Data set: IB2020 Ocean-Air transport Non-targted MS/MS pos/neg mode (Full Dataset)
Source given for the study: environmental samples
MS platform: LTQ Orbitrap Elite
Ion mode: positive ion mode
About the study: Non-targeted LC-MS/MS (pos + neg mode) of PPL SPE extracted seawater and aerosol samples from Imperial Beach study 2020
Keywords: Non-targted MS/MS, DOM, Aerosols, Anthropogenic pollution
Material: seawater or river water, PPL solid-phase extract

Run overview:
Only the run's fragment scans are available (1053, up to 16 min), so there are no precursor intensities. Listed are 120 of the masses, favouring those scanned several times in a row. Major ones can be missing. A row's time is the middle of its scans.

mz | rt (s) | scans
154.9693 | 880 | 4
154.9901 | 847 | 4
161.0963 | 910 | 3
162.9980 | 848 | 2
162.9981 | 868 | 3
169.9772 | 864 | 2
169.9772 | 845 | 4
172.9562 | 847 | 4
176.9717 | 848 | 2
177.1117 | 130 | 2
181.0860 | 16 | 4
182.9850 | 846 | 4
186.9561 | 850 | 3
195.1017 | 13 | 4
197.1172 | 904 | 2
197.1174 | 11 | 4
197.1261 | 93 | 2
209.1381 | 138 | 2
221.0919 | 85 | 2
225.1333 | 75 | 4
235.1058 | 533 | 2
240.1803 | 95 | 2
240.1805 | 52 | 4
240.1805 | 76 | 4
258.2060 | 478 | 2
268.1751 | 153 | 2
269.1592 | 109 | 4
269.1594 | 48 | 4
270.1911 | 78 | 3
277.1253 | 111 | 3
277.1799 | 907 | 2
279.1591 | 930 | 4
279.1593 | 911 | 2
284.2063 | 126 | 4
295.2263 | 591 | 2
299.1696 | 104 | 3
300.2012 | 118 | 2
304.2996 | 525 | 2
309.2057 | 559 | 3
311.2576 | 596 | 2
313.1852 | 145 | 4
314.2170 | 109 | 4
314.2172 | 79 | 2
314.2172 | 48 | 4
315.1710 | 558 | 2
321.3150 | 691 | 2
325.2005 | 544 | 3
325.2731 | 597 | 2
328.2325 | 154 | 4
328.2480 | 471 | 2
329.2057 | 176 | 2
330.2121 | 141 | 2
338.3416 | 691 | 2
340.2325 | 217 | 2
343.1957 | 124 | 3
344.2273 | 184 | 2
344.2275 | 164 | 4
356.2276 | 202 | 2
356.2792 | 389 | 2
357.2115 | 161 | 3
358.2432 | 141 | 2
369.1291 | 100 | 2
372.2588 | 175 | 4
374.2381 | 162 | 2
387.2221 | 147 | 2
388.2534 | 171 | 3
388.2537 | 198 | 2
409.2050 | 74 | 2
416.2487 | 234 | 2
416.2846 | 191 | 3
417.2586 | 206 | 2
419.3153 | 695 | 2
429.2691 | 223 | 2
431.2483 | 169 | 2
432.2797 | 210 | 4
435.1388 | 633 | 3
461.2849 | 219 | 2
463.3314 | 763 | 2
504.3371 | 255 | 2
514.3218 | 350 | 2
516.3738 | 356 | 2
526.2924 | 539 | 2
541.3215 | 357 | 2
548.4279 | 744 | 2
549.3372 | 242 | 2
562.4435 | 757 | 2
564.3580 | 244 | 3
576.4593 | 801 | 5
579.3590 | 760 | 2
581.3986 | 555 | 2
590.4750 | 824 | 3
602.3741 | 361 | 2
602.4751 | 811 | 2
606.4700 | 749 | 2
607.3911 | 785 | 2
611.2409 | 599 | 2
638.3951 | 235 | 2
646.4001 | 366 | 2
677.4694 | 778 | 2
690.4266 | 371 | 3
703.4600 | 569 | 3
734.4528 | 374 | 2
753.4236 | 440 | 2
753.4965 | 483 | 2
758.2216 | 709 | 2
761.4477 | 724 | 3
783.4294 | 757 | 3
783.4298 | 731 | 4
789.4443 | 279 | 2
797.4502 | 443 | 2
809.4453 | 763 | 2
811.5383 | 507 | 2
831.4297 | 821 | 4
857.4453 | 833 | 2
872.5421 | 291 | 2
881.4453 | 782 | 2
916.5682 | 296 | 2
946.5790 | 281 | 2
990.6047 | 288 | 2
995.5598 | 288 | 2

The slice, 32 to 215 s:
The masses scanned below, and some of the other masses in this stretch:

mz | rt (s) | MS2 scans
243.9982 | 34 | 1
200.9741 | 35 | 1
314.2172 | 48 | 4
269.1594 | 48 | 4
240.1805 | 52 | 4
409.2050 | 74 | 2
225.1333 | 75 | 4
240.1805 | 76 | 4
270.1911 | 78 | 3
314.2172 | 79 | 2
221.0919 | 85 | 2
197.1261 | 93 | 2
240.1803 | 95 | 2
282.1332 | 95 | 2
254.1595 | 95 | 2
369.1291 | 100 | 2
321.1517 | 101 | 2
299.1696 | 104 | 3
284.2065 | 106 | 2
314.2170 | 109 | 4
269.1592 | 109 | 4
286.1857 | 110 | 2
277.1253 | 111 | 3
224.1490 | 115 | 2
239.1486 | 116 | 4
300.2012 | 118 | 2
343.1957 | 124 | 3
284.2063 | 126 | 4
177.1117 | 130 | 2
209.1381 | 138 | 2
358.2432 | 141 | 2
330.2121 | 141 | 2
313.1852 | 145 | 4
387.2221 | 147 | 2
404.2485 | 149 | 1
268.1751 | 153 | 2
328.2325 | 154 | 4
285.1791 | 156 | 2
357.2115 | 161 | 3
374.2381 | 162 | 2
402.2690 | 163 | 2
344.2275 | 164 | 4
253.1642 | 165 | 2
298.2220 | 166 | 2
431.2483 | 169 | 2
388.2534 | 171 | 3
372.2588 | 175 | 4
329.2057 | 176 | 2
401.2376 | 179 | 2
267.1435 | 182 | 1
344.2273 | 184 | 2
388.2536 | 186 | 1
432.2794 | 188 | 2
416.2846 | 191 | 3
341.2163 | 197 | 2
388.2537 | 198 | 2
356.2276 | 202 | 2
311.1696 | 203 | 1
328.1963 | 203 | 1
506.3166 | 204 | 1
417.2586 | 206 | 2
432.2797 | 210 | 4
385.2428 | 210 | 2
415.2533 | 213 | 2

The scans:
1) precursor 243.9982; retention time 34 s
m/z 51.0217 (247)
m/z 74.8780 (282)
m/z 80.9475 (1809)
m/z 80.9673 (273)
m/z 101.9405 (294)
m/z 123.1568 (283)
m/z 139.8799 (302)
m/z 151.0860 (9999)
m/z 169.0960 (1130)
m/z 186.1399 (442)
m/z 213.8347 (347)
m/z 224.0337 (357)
No annotation.

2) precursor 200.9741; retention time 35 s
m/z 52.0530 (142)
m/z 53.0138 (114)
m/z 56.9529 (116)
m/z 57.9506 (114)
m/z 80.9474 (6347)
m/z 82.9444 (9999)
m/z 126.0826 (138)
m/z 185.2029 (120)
Reads as inorganic or metal-containing ion. Confidence 0.65.

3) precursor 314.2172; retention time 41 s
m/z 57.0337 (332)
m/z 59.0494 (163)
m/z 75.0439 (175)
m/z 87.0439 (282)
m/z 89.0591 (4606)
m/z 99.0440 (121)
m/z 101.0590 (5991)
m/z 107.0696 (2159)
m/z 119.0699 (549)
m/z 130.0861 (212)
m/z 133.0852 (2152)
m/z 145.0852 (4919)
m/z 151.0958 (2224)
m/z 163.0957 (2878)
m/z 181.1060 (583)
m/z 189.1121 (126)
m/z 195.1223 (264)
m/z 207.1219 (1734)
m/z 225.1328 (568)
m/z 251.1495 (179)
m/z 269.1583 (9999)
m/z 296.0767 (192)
C13H32NO7+; most likely C13H28O7 as [M+NH4]+. No structure assigned. Confidence 0.86.
Peaks: m/z 89.0591 C4H9O2+ | m/z 101.0590 C5H9O2+ | m/z 107.0696 C4H11O3+ | m/z 119.0699 C5H11O3+ | m/z 145.0852 C7H13O3+ | m/z 151.0958 C6H15O4+ | m/z 163.0957 C7H15O4+ | m/z 181.1060 C7H17O5+ | m/z 225.1328 C9H21O6+ | m/z 269.1583 C11H25O7+

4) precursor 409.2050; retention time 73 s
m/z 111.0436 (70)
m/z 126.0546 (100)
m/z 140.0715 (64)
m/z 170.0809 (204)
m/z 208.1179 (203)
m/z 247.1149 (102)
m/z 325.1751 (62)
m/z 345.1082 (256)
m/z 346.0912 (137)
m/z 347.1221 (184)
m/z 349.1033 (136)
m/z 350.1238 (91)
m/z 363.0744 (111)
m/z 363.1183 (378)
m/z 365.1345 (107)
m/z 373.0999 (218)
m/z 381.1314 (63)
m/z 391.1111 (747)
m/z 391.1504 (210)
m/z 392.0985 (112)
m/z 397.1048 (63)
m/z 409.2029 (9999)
Low-mass fragments fit 126.0546 C6H8NO2+, 111.0436 C6H7O2+.

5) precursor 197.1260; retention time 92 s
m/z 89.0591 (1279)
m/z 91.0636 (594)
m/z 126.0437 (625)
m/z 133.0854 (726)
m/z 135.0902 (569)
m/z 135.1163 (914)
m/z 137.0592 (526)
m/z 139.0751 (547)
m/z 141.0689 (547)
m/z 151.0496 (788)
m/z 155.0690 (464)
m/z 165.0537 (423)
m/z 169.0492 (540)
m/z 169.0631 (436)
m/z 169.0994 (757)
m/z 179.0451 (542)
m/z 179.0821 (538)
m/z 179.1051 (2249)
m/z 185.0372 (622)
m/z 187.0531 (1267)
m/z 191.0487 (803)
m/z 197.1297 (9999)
Low-mass fragments fit 89.0591 C4H9O2+. Commonly read as 89.0591 (polyethylene glycol unit), though other structures fit.

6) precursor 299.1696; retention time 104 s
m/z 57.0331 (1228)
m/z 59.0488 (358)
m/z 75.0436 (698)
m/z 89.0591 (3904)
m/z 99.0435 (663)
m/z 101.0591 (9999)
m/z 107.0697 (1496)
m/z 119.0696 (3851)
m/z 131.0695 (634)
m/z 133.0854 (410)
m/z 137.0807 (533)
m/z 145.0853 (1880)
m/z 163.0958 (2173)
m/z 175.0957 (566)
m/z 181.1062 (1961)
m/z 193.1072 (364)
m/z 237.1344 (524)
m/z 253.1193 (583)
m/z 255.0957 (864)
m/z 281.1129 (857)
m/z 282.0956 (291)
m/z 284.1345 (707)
Ranked ion formulas (unconfirmed): C12H27O8+ 0.53. Top candidate: [M+H]+ of C12H26O8. Under C12H27O8+: assigned ions: 181.1062 C7H17O5+, 163.0958 C7H15O4+, 145.0853 C7H13O3+, 137.0807 C5H13O4+, 131.0695 C6H11O3+, 119.0696 C5H11O3+, 107.0697 C4H11O3+, 101.0591 C5H9O2+, 99.0435 C5H7O2+, 89.0591 C4H9O2+, 75.0436 C3H7O2+, 57.0331 C3H5O+.

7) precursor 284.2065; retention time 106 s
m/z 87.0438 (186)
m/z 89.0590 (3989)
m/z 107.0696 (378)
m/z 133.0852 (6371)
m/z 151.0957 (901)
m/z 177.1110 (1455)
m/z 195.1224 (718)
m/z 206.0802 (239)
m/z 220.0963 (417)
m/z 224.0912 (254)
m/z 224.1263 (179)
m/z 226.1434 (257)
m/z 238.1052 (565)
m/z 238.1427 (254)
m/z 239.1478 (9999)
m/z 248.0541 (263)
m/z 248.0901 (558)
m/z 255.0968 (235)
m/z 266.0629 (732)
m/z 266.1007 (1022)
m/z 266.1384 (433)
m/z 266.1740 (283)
C12H30NO6+; most likely C12H26O6 as [M+NH4]+. No structure assigned. Confidence 0.91. Class: Organooxygen compounds.
Chance of each structure for C12H26O6 [M+NH4]+: 41% 3,6,9,12,15-Pentaoxaheptadecan-1-ol, CCOCCOCCOCCOCCOCCO | 59% something else
Peaks: m/z 89.0590 C4H9O2+ | m/z 151.0957 C6H15O4+ | m/z 195.1224 C8H19O5+ | m/z 239.1478 C10H23O6+

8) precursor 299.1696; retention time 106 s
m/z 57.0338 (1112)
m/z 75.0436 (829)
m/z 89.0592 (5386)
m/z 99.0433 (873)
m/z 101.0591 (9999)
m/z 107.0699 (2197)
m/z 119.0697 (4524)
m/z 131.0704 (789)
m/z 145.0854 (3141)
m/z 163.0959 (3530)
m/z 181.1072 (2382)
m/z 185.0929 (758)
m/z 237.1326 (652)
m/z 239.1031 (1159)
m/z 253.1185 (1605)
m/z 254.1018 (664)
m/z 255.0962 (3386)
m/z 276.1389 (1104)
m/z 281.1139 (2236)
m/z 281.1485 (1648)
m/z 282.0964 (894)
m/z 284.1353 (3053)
C12H27O8+; most likely C12H26O8 as [M+H]+. No structure assigned. Confidence 0.95.
Peaks: m/z 57.0338 C3H5O+ | m/z 75.0436 C3H7O2+ | m/z 89.0592 C4H9O2+ | m/z 99.0433 C5H7O2+ | m/z 101.0591 C5H9O2+ | m/z 107.0699 C4H11O3+ | m/z 119.0697 C5H11O3+ | m/z 131.0704 C6H11O3+ | m/z 145.0854 C7H13O3+ | m/z 163.0959 C7H15O4+ | m/z 181.1072 C7H17O5+ | m/z 237.1326 C10H21O6+

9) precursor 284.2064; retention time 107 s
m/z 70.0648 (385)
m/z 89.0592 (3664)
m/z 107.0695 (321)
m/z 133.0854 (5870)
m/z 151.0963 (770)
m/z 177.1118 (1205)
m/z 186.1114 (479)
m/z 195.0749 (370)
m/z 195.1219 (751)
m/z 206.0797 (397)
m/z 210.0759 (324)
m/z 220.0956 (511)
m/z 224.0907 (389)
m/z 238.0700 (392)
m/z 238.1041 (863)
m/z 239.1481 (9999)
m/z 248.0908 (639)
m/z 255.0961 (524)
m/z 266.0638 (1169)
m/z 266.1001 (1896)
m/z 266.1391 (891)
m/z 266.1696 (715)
C12H30NO6+; most likely C12H26O6 as [M+NH4]+. No structure assigned. Confidence 0.90. Class: Organooxygen compounds.
Chance of each structure for C12H26O6 [M+NH4]+: 41% 3,6,9,12,15-Pentaoxaheptadecan-1-ol, CCOCCOCCOCCOCCOCCO | 59% something else
Peaks: m/z 89.0592 C4H9O2+ | m/z 151.0963 C6H15O4+ | m/z 186.1114 C9H16NO3+ | m/z 195.1219 C8H19O5+ | m/z 239.1481 C10H23O6+

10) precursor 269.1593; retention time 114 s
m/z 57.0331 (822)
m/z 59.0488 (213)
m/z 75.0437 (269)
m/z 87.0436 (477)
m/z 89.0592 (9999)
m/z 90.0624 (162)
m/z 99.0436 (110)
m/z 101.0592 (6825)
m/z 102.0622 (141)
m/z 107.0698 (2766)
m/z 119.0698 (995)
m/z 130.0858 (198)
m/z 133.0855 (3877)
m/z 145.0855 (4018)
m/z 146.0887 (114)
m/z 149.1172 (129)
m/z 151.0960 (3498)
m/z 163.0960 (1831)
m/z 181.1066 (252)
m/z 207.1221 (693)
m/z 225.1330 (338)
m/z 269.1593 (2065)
C11H25O7+; most likely C11H24O7 as [M+H]+. No structure assigned. Confidence 0.99. Class: Glycerolipids.
Chance of each structure for C11H24O7 [M+H]+: 15% 1,3-bis[2-(2-hydroxyethoxy)ethoxy]propan-2-ol, OCCOCCOCC(O)COCCOCCO | 8% OCCOCCOCCOCC(O)COCCO (in silico) | 8% OCCOCCOCCOCCOCC(O)CO | 4% 2-[2-[1,3-bis(2-hydroxyethoxy)propan-2-yloxy]ethoxy]ethanol, OCCOCCOC(COCCO)COCCO | 65% something else
Peaks: m/z 57.0331 C3H5O+ | m/z 87.0436 C4H7O2+ | m/z 89.0592 C4H9O2+ | m/z 101.0592 C5H9O2+ | m/z 107.0698 C4H11O3+ | m/z 119.0698 C5H11O3+ | m/z 145.0855 C7H13O3+ | m/z 151.0960 C6H15O4+ | m/z 163.0960 C7H15O4+ | m/z 207.1221 C9H19O5+ | m/z 269.1593 C11H25O7+ (precursor)

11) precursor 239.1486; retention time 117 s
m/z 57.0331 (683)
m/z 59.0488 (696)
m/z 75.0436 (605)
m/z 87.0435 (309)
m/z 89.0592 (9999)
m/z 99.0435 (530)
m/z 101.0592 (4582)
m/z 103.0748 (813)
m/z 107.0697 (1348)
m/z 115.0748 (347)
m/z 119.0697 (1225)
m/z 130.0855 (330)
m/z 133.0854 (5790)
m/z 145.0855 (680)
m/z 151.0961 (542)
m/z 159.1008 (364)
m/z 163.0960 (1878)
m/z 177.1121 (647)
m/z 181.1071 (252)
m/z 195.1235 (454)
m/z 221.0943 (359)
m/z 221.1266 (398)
The ion is C10H23O6+. May be an in-source fragment. Confidence 1.00.
Peaks: m/z 57.0331 C3H5O+ | m/z 59.0488 C3H7O+ | m/z 75.0436 C3H7O2+ | m/z 89.0592 C4H9O2+ | m/z 99.0435 C5H7O2+ | m/z 101.0592 C5H9O2+ | m/z 103.0748 C5H11O2+ | m/z 107.0697 C4H11O3+ | m/z 119.0697 C5H11O3+ | m/z 145.0855 C7H13O3+ | m/z 151.0961 C6H15O4+ | m/z 163.0960 C7H15O4+ | m/z 177.1121 C8H17O4+

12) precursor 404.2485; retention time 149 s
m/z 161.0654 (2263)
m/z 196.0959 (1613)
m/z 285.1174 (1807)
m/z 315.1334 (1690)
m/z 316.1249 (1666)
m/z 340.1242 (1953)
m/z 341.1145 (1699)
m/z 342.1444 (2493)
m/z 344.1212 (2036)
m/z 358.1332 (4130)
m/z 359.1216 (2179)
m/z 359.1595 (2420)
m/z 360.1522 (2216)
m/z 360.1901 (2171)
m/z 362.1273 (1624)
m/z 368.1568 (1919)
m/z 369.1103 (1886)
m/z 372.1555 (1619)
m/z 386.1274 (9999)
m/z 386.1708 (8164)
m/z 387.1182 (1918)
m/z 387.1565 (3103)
Ion formula probably C16H38NO10+. Another ion of the same compound would help confirm this.

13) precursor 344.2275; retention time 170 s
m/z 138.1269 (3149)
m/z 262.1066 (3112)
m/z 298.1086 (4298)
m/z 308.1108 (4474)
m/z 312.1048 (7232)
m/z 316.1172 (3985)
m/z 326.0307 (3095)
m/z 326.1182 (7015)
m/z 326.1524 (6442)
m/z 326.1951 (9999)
Ion formula probably C14H34NO8+. A better scan would help confirm this.

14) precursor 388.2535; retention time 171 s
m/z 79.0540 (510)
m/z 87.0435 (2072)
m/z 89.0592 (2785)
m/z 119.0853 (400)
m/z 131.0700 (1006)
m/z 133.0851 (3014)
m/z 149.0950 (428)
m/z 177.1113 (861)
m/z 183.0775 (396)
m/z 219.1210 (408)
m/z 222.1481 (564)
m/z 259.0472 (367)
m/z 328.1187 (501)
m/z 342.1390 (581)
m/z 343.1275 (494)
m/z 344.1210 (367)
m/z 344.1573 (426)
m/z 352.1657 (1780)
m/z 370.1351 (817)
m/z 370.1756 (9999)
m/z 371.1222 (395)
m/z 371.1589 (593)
Ion formula probably C16H38NO9+. A better scan would help confirm this.

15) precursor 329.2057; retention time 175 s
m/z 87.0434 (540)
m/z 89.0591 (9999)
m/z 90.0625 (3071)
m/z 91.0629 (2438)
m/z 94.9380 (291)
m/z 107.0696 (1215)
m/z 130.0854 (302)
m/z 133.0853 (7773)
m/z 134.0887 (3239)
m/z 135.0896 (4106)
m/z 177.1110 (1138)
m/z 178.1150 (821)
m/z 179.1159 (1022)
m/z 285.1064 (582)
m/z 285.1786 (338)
Low-mass fragments fit 107.0696 C4H11O3+, 89.0591 C4H9O2+, 87.0434 C4H7O2+. Commonly read as 89.0591 (polyethylene glycol unit), though other structures fit.

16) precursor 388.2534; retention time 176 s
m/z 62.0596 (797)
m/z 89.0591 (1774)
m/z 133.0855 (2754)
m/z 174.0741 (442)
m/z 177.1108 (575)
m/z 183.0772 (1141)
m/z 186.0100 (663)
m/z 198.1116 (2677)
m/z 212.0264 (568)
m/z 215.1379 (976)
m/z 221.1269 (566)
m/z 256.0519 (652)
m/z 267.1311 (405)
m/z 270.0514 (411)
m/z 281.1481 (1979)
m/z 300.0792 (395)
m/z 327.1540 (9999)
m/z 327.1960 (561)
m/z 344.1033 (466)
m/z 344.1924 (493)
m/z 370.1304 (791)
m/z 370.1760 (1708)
Ion formula probably C16H38NO9+.

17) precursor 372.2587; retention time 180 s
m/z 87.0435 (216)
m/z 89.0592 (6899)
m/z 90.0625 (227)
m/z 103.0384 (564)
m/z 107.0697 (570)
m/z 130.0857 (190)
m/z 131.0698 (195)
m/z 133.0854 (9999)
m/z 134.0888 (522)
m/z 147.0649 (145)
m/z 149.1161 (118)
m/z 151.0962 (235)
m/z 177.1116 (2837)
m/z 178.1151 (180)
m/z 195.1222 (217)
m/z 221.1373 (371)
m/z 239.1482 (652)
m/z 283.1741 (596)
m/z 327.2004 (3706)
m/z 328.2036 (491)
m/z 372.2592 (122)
C16H38NO8+; most likely C16H34O8 as [M+NH4]+. No structure assigned. Confidence 0.87. Class: Organooxygen compounds.
Peaks: m/z 89.0592 C4H9O2+ | m/z 103.0384 C4H7O3+ | m/z 107.0697 C4H11O3+ | m/z 177.1116 C8H17O4+ | m/z 239.1482 C10H23O6+ | m/z 283.1741 C12H27O7+ | m/z 327.2004 C14H31O8+ | m/z 372.2592 C16H38NO8+ (precursor)

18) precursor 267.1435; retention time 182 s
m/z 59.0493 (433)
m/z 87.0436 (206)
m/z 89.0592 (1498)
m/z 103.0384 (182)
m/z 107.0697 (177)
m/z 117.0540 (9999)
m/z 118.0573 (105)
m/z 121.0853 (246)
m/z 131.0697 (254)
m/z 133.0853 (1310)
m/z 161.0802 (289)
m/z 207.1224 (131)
The ion is C11H23O7+. Confidence 1.00. Class: Carboxylic acids and derivatives.
Peaks: m/z 59.0493 C3H7O+ | m/z 89.0592 C4H9O2+ | m/z 117.0540 C5H9O3+

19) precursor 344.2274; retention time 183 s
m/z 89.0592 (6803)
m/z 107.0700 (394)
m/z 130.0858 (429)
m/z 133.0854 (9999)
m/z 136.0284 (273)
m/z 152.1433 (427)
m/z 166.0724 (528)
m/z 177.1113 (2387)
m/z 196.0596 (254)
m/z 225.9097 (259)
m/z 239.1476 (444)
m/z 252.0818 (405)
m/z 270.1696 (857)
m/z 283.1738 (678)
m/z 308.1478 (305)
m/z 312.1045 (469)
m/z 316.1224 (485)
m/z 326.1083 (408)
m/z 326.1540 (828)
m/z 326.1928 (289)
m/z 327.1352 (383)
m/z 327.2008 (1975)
Best structure, with high confidence: heptaethylene glycol, OCCOCCOCCOCCOCCOCCOCCO (C14H30O8, [M+NH4]+). Confidence 0.92.
Chance of each structure for C14H30O8 [M+NH4]+: 92% heptaethylene glycol, OCCOCCOCCOCCOCCOCCOCCO | 8% something else
Peaks: m/z 89.0592 C4H9O2+ from *CCOCCO | m/z 152.1433 C10H18N+ | m/z 177.1113 C8H17O4+ from *CCOCCOCCOCCO | m/z 239.1476 C10H23O6+ from *OCCOCCOCCOCCOCCO | m/z 283.1738 C12H27O7+ from *OCCOCCOCCOCCOCCOCCO | m/z 327.2008 C14H31O8+

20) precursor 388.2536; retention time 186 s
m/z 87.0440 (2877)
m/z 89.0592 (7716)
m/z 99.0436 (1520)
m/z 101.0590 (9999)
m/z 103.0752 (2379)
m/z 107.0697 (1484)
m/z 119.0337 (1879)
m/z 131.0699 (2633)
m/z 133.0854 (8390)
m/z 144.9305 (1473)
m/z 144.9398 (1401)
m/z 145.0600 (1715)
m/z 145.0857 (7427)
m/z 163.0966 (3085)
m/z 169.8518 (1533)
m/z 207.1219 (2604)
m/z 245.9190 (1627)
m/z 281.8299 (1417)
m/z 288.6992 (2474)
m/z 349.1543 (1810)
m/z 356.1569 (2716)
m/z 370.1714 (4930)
Tentatively Octaethylene glycol, OCCOCCOCCOCCOCCOCCOCCOCCO (C16H34O9, [M+NH4]+). Confidence 0.60.
Chance of each structure for C16H34O9 [M+NH4]+: 60% Octaethylene glycol, OCCOCCOCCOCCOCCOCCOCCOCCO | 7% 2,2,3,3-tetramethoxy-1-(2,2,3,3-tetramethoxybutoxy)butane, COC(C)(OC)C(COCC(OC)(OC)C(C)(OC)OC)(OC)OC | 33% something else
Peaks: m/z 87.0440 C4H7O2+ | m/z 89.0592 C4H9O2+ | m/z 99.0436 C5H7O2+ | m/z 101.0590 C5H9O2+ | m/z 103.0752 C5H11O2+ | m/z 107.0697 C4H11O3+ | m/z 119.0337 C4H7O4+ | m/z 131.0699 C6H11O3+ | m/z 145.0857 C7H13O3+ | m/z 163.0966 C7H15O4+ | m/z 207.1219 C9H19O5+

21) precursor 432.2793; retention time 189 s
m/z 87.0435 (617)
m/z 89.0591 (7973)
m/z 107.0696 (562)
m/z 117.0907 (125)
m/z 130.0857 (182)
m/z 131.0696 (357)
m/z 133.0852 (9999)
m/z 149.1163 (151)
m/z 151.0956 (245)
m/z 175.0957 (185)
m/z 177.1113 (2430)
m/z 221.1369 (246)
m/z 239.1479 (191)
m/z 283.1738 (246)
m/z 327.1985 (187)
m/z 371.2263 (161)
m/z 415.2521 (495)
[M+NH4]+ of C18H38O10, probably Nonaethylene glycol, OCCOCCOCCOCCOCCOCCOCCOCCOCCO. Confidence 0.88. Class: Organooxygen compounds.
Chance of each structure for C18H38O10 [M+NH4]+: 88% Nonaethylene glycol, OCCOCCOCCOCCOCCOCCOCCOCCOCCO | 12% something else
Peaks: m/z 87.0435 C4H7O2+ | m/z 89.0591 C4H9O2+ from *CCOCCO | m/z 107.0696 C4H11O3+ from *OCCOCCO | m/z 177.1113 C8H17O4+ from *CCOCCOCCOCCO | m/z 415.2521 C18H39O10+

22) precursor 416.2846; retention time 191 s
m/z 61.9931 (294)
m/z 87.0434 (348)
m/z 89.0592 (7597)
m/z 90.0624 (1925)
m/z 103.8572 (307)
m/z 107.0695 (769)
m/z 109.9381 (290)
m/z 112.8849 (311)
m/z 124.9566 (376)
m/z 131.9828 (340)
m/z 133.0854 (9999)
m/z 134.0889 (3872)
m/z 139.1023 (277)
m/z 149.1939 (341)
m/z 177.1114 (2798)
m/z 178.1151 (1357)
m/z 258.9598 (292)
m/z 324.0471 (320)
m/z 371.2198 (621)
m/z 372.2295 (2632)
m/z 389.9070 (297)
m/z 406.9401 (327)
C18H42NO9+; most likely C18H38O9 as [M+NH4]+. No structure assigned. Confidence 0.78. Class: Organooxygen compounds.
Chance of each structure for C18H38O9 [M+NH4]+: 48% 3,6,9,12,15,18,21,24-octaoxahexacosan-1-ol, CCOCCOCCOCCOCCOCCOCCOCCOCCO | 6% OCCOCCOCCOCCCCOCCOCCOCCOCCO | 46% something else
Peaks: m/z 89.0592 C4H9O2+ | m/z 107.0695 C4H11O3+ | m/z 177.1114 C8H17O4+

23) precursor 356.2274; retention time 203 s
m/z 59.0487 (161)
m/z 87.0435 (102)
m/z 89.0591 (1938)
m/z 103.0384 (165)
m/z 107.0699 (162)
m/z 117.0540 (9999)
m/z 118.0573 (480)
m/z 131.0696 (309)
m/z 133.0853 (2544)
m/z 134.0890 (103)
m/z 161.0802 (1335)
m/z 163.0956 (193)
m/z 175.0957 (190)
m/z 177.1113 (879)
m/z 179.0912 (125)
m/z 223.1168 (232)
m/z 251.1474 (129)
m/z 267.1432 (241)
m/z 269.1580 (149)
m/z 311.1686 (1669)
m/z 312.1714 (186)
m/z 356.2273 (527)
C15H34NO8+; most likely C15H30O8 as [M+NH4]+. No structure assigned. Confidence 0.96.
Peaks: m/z 89.0591 C4H9O2+ | m/z 117.0540 C5H9O3+ | m/z 161.0802 C7H13O4+ | m/z 177.1113 C8H17O4+ | m/z 311.1686 C13H27O8+ | m/z 356.2273 C15H34NO8+ (precursor)

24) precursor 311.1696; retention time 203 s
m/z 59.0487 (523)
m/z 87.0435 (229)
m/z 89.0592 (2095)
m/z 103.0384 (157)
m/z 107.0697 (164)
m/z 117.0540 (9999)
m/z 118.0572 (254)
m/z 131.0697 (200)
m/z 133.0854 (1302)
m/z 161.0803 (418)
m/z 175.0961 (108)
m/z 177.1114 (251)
The ion is C13H27O8+. Confidence 1.00. Class: Carboxylic acids and derivatives.
Peaks: m/z 59.0487 C3H7O+ | m/z 89.0592 C4H9O2+ | m/z 117.0540 C5H9O3+ | m/z 161.0803 C7H13O4+

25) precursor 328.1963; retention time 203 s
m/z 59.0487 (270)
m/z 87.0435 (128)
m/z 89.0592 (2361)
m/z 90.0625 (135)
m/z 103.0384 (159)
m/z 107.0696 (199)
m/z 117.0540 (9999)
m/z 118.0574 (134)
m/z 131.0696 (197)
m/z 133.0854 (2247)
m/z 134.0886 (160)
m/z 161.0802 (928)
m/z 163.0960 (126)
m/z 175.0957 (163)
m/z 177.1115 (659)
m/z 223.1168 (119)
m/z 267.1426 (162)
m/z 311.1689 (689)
[M+NH4]+ of C13H26O8, probably COC(=O)COCCOCCOCCOCCOCCO. Confidence 0.73.
Chance of each structure for C13H26O8 [M+NH4]+: 73% COC(=O)COCCOCCOCCOCCOCCO | 27% something else
Peaks: m/z 89.0592 C4H9O2+ from *CCOCCO | m/z 117.0540 C5H9O3+ | m/z 161.0802 C7H13O4+ | m/z 177.1115 C8H17O4+ from *CCOCCOCCOCCO | m/z 311.1689 C13H27O8+

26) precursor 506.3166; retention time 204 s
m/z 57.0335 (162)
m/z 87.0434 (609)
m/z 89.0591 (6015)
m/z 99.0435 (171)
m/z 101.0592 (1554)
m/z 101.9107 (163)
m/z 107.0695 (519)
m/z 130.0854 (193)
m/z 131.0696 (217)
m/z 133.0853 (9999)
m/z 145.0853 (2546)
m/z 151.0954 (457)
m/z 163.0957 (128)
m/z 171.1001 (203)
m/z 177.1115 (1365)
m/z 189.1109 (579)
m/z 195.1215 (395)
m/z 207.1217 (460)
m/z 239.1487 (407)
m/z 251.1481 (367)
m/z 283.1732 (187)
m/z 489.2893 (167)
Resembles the [M+NH4]+ spectrum of undecaethylene glycol (OCCOCCOCCOCCOCCOCCOCCOCCOCCOCCOCCO, m/z 520.3328); the precursor differs by -CH2. That gives C21H44O12 ([M+NH4]+). The link is tentative.
Peaks: m/z 87.0434 C4H7O2+ | m/z 89.0591 C4H9O2+ | m/z 131.0696 C6H11O3+ | m/z 163.0957 C7H15O4+ | m/z 177.1115 C8H17O4+ | m/z 207.1217 C9H19O5+ | m/z 489.2893 C21H45O12+

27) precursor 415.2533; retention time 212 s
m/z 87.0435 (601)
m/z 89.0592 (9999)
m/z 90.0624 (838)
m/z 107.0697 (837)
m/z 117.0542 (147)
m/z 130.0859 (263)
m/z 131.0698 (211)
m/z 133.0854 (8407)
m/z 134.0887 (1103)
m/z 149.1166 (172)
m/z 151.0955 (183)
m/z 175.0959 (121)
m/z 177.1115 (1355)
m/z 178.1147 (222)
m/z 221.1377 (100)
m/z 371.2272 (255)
C18H38O10, [M+H]+: Nonaethylene glycol or an isomer (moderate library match). OCCOCCOCCOCCOCCOCCOCCOCCOCCO. Class: Organic oxygen compounds / Organooxygen compounds.
Peaks: m/z 87.0435 C4H7O2+ | m/z 89.0592 C4H9O2+ | m/z 107.0697 C4H11O3+ | m/z 131.0698 C6H11O3+ | m/z 175.0959 C8H15O4+ | m/z 177.1115 C8H17O4+ | m/z 221.1377 C10H21O5+

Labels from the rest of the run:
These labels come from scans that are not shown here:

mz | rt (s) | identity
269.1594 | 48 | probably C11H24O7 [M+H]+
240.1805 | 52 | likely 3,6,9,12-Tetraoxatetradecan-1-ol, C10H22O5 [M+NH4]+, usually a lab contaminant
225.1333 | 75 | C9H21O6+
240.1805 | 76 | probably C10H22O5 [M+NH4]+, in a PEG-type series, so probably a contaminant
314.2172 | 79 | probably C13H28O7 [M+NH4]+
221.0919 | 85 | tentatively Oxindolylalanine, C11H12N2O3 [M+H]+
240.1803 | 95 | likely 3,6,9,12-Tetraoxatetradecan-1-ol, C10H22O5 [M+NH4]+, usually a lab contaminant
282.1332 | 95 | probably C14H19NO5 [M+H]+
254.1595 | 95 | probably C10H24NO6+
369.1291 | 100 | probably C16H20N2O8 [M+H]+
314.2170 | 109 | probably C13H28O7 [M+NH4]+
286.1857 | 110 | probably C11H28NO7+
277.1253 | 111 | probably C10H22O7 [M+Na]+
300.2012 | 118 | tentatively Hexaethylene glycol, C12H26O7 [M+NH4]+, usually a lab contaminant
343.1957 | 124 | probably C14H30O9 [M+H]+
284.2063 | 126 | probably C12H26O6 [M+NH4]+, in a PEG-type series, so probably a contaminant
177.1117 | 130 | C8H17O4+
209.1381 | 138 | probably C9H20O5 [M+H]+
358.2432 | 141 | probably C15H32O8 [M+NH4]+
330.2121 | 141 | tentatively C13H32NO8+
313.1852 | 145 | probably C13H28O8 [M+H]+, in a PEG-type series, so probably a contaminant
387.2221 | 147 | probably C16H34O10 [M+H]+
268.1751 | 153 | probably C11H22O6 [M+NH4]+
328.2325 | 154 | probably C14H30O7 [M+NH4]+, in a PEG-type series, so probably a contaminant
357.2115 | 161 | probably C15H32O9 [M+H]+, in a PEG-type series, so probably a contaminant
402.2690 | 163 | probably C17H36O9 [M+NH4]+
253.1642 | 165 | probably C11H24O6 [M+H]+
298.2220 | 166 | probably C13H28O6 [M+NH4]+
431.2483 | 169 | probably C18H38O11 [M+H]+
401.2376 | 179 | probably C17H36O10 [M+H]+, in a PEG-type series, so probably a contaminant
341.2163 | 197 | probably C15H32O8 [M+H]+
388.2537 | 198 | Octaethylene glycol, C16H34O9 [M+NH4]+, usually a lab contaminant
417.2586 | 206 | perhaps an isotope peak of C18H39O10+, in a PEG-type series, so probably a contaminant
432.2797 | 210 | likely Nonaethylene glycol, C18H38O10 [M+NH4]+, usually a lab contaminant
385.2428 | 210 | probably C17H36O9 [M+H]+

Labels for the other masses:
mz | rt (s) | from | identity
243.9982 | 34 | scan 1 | unlabelled
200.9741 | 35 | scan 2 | probably an inorganic or metal-containing ion
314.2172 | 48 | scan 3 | probably C13H28O7 [M+NH4]+
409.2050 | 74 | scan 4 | unlabelled
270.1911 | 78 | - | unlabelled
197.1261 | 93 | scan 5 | unlabelled
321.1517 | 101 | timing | probably [M+Na]+ of the molecule that gives 299.1696 (C12H26O8)
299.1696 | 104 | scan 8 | probably C12H26O8 [M+H]+
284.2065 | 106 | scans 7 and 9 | probably C12H26O6 [M+NH4]+, in a PEG-type series, so probably a contaminant
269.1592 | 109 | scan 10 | probably C11H24O7 [M+H]+
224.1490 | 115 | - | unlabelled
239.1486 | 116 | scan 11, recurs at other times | C10H23O6+ (perhaps background, or a peak's tail)
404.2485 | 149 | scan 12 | tentatively C16H38NO10+
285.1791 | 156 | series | likely a PEG-type polymer or detergent, in a series with steps of C2H4O
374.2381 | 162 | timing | probably [M+NH4]+ of the molecule that gives 357.2115 (C15H32O9), in a PEG-type series, so probably a contaminant
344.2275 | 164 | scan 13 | tentatively C14H34NO8+, in a PEG-type series, so probably a contaminant
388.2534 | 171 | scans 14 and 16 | tentatively C16H38NO9+, in a PEG-type series, so probably a contaminant
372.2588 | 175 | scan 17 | probably C16H34O8 [M+NH4]+, in a PEG-type series, so probably a contaminant
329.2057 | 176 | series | likely a PEG-type polymer or detergent, in a series with steps of C2H4O
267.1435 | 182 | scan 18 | C11H23O7+
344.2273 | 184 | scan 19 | heptaethylene glycol, C14H30O8 [M+NH4]+, usually a lab contaminant
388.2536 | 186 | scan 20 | tentatively Octaethylene glycol, C16H34O9 [M+NH4]+, usually a lab contaminant
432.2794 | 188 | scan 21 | likely Nonaethylene glycol, C18H38O10 [M+NH4]+, usually a lab contaminant
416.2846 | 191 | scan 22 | probably C18H38O9 [M+NH4]+, in a PEG-type series, so probably a contaminant
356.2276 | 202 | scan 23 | probably C15H30O8 [M+NH4]+
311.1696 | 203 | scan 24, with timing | probably [M+H]+ of the molecule that gives 328.1963 (likely COC(=O)COCCOCCOCCOCCOCCO), usually a lab contaminant
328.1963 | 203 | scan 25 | likely COC(=O)COCCOCCOCCOCCOCCO, C13H26O8 [M+NH4]+, usually a lab contaminant
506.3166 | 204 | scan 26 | probably C21H44O12 [M+NH4]+, in a PEG-type series, so probably a contaminant
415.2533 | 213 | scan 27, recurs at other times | tentatively Nonaethylene glycol or an isomer, C18H38O10 [M+H]+, usually a lab contaminant (perhaps background, or a peak's tail)

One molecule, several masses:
- At 104 s, 2 masses probably come from one molecule, C12H26O8: 299.1696 [M+H]+ and 321.1517 [M+Na]+.
- At 161 s, 2 masses probably come from one molecule, C15H32O9, in a PEG-type series, so probably a contaminant: 357.2115 [M+H]+ and 374.2381 [M+NH4]+.
- At 203 s, 2 masses probably come from one molecule, likely COC(=O)COCCOCCOCCOCCOCCO (C13H26O8), usually a lab contaminant: 328.1963 [M+NH4]+ and 311.1696 [M+H]+.